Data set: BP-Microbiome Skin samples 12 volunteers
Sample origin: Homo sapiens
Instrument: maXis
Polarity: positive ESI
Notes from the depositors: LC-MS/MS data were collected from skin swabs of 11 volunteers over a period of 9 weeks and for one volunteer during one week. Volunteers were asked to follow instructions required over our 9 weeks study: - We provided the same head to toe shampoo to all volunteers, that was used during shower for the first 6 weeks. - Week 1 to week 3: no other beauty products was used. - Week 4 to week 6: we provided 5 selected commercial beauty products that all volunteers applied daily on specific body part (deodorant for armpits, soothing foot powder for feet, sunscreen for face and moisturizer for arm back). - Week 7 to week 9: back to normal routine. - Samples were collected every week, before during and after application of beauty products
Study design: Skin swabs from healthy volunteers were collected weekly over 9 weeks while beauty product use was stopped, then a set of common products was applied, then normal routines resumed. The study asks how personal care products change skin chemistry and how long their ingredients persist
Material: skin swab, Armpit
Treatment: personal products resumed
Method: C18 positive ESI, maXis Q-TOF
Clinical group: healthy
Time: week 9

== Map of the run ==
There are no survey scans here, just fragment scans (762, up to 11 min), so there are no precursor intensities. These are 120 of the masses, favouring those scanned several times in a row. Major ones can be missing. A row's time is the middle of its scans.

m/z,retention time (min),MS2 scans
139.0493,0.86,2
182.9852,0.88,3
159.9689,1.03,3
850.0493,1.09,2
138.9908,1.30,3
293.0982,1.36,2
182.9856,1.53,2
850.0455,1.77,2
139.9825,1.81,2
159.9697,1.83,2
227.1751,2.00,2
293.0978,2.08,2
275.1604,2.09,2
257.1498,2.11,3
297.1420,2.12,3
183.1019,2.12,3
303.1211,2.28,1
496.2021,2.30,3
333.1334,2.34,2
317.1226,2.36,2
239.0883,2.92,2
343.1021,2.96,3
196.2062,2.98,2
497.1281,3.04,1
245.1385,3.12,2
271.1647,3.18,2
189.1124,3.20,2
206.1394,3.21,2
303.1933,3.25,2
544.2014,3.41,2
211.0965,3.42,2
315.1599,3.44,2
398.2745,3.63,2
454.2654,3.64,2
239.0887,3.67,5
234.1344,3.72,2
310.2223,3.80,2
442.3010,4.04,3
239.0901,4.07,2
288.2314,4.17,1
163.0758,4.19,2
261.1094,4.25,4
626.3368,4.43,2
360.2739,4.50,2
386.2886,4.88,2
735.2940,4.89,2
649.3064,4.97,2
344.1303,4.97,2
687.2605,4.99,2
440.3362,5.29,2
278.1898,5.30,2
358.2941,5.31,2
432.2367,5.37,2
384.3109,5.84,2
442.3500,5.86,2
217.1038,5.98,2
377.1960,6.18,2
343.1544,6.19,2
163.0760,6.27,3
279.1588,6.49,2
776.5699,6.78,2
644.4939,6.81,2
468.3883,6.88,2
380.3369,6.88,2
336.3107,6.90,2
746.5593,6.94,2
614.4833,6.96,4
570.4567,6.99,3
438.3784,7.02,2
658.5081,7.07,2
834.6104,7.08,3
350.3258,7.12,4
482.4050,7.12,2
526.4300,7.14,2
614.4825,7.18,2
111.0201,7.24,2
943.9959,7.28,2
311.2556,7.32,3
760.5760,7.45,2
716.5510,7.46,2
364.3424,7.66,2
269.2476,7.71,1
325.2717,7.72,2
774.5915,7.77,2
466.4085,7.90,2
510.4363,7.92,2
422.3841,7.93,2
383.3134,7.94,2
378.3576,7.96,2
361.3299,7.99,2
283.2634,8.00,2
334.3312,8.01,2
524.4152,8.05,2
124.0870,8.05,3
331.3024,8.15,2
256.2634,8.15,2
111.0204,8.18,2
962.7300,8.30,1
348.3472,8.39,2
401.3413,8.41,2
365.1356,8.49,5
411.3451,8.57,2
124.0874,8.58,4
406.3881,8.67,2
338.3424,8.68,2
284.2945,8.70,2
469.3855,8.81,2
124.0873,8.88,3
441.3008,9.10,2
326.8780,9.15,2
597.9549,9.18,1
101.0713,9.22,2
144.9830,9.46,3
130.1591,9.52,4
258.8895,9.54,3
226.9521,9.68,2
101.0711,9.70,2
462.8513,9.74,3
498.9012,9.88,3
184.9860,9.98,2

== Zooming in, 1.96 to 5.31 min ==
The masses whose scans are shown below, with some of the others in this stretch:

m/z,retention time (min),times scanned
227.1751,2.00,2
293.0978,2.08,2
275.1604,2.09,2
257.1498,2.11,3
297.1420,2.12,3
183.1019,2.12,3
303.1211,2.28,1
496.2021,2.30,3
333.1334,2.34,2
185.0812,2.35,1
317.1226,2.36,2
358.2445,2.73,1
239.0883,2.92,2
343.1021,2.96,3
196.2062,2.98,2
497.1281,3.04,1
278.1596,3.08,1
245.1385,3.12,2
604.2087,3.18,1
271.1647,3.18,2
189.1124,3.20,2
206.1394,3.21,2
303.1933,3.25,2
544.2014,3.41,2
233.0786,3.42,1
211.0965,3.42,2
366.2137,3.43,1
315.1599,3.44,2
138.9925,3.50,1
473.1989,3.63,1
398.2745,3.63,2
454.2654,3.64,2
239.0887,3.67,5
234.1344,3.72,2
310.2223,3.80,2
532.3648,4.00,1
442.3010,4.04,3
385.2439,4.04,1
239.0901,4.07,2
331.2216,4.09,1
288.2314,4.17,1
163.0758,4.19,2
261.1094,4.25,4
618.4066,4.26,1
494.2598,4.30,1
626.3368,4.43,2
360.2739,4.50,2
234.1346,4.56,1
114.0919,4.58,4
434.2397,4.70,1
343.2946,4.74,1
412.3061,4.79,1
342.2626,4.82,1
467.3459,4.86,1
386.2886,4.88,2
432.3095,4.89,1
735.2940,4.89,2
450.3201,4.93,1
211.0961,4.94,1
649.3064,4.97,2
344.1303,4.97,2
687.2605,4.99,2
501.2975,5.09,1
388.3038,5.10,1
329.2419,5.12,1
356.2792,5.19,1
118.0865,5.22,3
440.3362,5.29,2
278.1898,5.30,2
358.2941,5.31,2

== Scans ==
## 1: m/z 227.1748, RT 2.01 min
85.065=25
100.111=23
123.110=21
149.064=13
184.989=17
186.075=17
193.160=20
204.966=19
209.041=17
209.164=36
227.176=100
Tentative composition C12H23N2O2+.

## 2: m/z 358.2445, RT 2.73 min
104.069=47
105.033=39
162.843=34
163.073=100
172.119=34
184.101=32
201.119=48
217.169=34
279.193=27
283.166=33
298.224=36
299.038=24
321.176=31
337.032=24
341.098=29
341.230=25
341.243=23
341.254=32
Mass differences fit C2H4O2 to 298.224. Low-mass fragments fit 104.069 C4H10NO2+.

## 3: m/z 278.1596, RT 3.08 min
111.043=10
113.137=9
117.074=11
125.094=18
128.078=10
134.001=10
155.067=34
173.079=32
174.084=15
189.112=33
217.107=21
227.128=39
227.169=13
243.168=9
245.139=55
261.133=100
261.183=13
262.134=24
Mass differences fit NH3 to 261.133. Formula candidates: C12H24NO6+ 0.75. Assuming C12H24NO6+: assigned product ions: 261.133 C12H21O6+, 217.107 C10H17O5+, 189.112 C9H17O4+, 173.079 C8H13O4+, 111.043 C6H7O2+.

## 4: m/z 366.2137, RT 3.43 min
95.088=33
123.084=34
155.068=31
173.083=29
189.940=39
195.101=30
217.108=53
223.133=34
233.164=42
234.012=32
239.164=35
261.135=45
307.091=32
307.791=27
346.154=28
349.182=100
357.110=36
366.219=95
Formula candidates: C16H32NO8+ 0.14.

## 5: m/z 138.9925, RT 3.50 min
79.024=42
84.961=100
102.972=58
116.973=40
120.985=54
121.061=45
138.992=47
Likely calcium adduct ion: CaCH7O5+. Estimated probability 0.86.

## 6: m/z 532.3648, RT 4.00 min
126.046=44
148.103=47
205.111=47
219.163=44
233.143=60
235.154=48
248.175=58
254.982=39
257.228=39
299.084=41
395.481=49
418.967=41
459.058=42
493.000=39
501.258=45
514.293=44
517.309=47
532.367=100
No annotation.

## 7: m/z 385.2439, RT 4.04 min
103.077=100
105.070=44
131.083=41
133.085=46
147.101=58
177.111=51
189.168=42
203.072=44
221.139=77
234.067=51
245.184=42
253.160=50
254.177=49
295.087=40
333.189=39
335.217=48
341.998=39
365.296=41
Tentative composition C17H37O9+. Some main peaks are unassigned, so the spectrum may be mixed.

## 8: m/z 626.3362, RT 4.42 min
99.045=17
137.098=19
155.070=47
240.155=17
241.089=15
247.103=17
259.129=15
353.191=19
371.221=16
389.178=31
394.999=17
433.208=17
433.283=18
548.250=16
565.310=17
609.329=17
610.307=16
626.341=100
Low-mass fragments fit 99.045 C5H7O2+.

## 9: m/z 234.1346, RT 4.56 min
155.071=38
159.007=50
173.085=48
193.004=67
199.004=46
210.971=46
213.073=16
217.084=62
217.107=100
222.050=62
Tentative composition C10H20NO5+. This scan alone may not settle the call. Some main peaks are unassigned, so the spectrum may be mixed.

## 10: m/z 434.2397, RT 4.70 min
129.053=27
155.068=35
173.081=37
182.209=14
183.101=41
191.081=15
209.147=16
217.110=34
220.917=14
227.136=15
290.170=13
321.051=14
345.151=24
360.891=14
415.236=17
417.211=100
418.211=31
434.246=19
Mass differences fit NH3 to 417.211.

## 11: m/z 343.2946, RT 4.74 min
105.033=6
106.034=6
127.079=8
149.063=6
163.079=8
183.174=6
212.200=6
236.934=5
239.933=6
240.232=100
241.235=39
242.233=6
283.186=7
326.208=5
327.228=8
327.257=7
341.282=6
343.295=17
Tentative composition C19H39N2O3+. Estimated probability 0.90.
Peaks:
- 105.033 C7H5O+
- 183.174 C12H23O+ (C7H16N2O2 lost)
- 212.200 C13H26NO+ (C6H13NO2 lost)
- 240.232 C15H30NO+ (C4H9NO2 lost)
- 343.295 C19H39N2O3+ (precursor)

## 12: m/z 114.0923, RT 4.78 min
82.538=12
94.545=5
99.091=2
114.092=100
Ion formula C6H12NO+; adduct and structure open. This scan alone may not settle the call.

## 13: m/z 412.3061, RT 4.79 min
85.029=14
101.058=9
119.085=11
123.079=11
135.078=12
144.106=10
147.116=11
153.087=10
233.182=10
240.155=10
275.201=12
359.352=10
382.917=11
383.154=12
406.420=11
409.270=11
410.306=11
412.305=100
Low-mass fragments fit 119.085 C9H11+, 85.029 C4H5O2+.

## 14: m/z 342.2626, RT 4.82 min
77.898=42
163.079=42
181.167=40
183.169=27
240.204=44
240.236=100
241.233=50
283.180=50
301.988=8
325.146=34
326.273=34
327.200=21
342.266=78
Tentative composition C19H36NO4+. This scan alone may not settle the call. Some main peaks are unassigned, so the spectrum may be mixed.

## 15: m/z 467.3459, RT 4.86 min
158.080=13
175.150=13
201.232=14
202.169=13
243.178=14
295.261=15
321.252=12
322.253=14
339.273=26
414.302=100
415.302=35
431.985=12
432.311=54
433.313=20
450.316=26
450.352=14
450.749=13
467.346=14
C26H47N2O5+; most likely C26H43NO5 as [M+NH4]+. No structure assigned. Estimated probability 0.89. Likely class: Steroids and steroid derivatives.
Peaks:
- 158.080 C7H12NO3+
- 201.232 C12H29N2+
- 295.261 C19H35O2+ (C7H12N2O3 lost)
- 321.252 C19H33N2O2+ (C7H14O3 lost)
- 322.253 C23H32N+
- 414.302 C26H40NO3+ (2 H2O + NH3 lost)
- 432.311 C26H42NO4+ (H2O + NH3 lost)
- 467.346 C26H47N2O5+ (precursor)

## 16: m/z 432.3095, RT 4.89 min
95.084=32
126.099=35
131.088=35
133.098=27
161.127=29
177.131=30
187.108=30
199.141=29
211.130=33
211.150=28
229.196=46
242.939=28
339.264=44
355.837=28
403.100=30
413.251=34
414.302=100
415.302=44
Tentative composition C26H42NO4+. This scan alone may not settle the call. Some main peaks are unassigned, so the spectrum may be mixed.

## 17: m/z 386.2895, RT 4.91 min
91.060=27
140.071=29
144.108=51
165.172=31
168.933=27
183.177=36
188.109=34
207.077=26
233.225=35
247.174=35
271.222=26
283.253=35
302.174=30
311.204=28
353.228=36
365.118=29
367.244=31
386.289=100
Tentative composition C21H40NO5+. This scan alone may not settle the call. Some main peaks are unassigned, so the spectrum may be mixed.

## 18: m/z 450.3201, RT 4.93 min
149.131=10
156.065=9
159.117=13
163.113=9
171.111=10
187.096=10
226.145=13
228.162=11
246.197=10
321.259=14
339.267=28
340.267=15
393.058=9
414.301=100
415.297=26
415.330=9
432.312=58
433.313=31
Appears at about the same time as scan 15, and together they fit one molecule, C26H43NO5, as [M+NH4]+ there and [M+H]+ here. [M+H]+ of C26H43NO5; probably glycodeoxycholic acid, CC(CCC(=O)NCC(=O)O)C1CCC2C3CCC4CC(O)CCC4(C)C3CC(O)C12C or a near isomer. Estimated probability 0.89.
Peaks:
- 149.131 C11H17+
- 156.065 C7H10NO3+
- 159.117 C12H15+
- 163.113 C11H15O+
- 187.096 C9H15O4+
- 226.145 C12H20NO3+
- 321.259 C24H33+
- 339.267 C24H35O+
- 414.301 C26H40NO3+ (2 H2O lost)
- 432.312 C26H42NO4+ (H2O lost)
Structure candidates for C26H43NO5 [M+H]+, most likely first:
- 0.34 glycodeoxycholic acid, CC(CCC(=O)NCC(=O)O)C1CCC2C3CCC4CC(O)CCC4(C)C3CC(O)C12C
- 0.08 Glycohyodeoxycholic acid, CC(CCC(=O)NCC(=O)O)C1CCC2C3CC(O)C4CC(O)CCC4(C)C3CCC12C
- 0.58 none of these

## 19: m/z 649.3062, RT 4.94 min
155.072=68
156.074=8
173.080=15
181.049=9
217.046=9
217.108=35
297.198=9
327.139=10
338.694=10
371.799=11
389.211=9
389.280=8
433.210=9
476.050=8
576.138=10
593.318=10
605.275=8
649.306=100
Tentative composition C30H49O15+. Another ion of the same compound would help confirm this.

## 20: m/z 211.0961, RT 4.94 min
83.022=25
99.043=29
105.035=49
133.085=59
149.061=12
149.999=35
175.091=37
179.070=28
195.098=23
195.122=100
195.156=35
Tentative composition C11H15O4+. The call may need more than this one scan. Some main peaks are unassigned, so the spectrum may be mixed.

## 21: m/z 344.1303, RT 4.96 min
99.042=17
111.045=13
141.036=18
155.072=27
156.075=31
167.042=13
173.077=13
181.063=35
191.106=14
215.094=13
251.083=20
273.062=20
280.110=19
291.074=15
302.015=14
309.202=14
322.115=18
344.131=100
Low-mass fragments fit 111.045 C6H7O2+.

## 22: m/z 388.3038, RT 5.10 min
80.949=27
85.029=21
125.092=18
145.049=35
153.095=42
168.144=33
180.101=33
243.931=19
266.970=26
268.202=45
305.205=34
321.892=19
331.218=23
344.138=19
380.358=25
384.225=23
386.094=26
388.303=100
Tentative composition C21H42NO5+. This scan alone may not settle the call. Some main peaks are unassigned, so the spectrum may be mixed.

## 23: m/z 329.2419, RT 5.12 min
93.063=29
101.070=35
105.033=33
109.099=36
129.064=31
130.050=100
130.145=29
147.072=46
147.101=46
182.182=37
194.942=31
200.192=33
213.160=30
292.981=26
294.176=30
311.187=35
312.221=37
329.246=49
Ion formula C17H33N2O4+; adduct and structure open. This scan alone may not settle the call. Some main peaks are unassigned, so the spectrum may be mixed.

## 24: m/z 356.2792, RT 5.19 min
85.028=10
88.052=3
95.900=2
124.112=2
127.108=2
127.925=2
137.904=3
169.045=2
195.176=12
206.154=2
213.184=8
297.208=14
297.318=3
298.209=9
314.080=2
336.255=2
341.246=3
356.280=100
C20H38NO4+; most likely C20H37NO4 as [M+H]+. No structure assigned.

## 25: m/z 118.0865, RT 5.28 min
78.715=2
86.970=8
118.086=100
Ion formula C5H12NO2+; adduct and structure open. This scan alone may not settle the call.

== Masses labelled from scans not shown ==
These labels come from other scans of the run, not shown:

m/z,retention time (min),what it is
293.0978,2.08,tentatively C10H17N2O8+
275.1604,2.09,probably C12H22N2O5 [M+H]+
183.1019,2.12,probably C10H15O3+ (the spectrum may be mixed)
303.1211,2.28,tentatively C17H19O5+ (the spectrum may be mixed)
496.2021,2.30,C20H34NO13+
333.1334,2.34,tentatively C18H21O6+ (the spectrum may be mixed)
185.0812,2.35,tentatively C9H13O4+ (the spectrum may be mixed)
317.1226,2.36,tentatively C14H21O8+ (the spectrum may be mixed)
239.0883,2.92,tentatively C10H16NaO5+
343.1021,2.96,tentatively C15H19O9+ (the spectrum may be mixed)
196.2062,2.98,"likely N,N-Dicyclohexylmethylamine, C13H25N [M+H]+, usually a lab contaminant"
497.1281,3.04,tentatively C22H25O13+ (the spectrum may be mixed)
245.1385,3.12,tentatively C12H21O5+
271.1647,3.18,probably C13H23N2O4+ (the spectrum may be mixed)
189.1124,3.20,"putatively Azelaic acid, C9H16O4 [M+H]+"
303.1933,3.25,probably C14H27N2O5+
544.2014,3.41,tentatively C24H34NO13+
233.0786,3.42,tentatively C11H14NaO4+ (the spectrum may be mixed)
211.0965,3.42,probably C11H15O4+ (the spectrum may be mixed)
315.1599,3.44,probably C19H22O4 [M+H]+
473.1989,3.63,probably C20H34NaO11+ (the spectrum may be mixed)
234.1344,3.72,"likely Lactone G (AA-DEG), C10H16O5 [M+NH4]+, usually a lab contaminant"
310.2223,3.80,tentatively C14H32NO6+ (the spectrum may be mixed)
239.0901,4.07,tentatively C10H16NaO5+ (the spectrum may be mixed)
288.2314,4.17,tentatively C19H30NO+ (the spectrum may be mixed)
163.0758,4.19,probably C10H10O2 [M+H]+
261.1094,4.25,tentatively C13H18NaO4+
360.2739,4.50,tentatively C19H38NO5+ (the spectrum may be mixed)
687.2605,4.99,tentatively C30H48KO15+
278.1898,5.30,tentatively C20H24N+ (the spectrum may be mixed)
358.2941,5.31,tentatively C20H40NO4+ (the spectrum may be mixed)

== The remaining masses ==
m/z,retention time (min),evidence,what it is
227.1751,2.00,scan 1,tentatively C12H23N2O2+
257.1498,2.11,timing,probably [M+H-H2O]+ of the molecule that gives 275.1604 (C12H22N2O5)
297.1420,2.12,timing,probably [M+Na]+ of the molecule that gives 275.1604 (C12H22N2O5)
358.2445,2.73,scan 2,not assigned
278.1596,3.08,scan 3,not assigned
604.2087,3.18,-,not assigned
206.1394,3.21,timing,probably [M+NH4]+ of the molecule that gives 189.1124 (putatively Azelaic acid)
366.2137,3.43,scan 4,not assigned
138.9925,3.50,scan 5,probably a calcium adduct ion
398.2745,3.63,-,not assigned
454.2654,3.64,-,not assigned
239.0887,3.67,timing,"probably [M+Na]+ of the molecule that gives 234.1344 (likely Lactone G (AA-DEG)), usually a lab contaminant"
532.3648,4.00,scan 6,not assigned
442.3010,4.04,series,"probably an ethoxylated polymer, one of a series with steps of C2H4O"
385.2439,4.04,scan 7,tentatively C17H37O9+ (the spectrum may be mixed)
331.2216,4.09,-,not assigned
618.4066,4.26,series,"probably an ethoxylated polymer, one of a series with steps of C2H4O"
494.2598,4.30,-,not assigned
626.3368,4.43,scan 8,not assigned
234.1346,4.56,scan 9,tentatively C10H20NO5+ (the spectrum may be mixed)
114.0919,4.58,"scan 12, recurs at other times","probably C6H12NO+ (perhaps background, or a peak's tail)"
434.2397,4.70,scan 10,not assigned
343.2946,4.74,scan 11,tentatively C19H39N2O3+
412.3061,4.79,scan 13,not assigned
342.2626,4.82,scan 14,tentatively C19H36NO4+ (the spectrum may be mixed)
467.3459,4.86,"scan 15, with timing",probably [M+NH4]+ of the molecule that gives 450.3201 (likely glycodeoxycholic acid or an isomer)
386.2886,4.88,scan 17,tentatively C21H40NO5+ (the spectrum may be mixed)
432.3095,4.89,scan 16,tentatively C26H42NO4+ (the spectrum may be mixed)
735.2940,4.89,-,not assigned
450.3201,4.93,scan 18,"likely glycodeoxycholic acid or an isomer, C26H43NO5 [M+H]+"
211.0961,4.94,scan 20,tentatively C11H15O4+ (the spectrum may be mixed)
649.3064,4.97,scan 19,tentatively C30H49O15+
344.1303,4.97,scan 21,not assigned
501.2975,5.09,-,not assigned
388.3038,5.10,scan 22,tentatively C21H42NO5+ (the spectrum may be mixed)
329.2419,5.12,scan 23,probably C17H33N2O4+ (the spectrum may be mixed)
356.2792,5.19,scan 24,probably C20H37NO4 [M+H]+
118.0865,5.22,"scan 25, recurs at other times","probably C5H12NO2+ (perhaps background, or a peak's tail)"
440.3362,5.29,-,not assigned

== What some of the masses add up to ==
- At 2.09 min, 3 masses probably come from one molecule, C12H22N2O5: 275.1604 [M+H]+, 297.1420 [M+Na]+ and 257.1498 [M+H-H2O]+.
- At 3.20 min, 2 masses probably come from one molecule, putatively Azelaic acid (C9H16O4): 189.1124 [M+H]+ and 206.1394 [M+NH4]+.
- At 3.72 min, 2 masses probably come from one molecule, likely Lactone G (AA-DEG) (C10H16O5), usually a lab contaminant: 234.1344 [M+NH4]+ and 239.0887 [M+Na]+.
- At 4.93 min, 2 masses probably come from one molecule, likely glycodeoxycholic acid or an isomer (C26H43NO5): 450.3201 [M+H]+ and 467.3459 [M+NH4]+.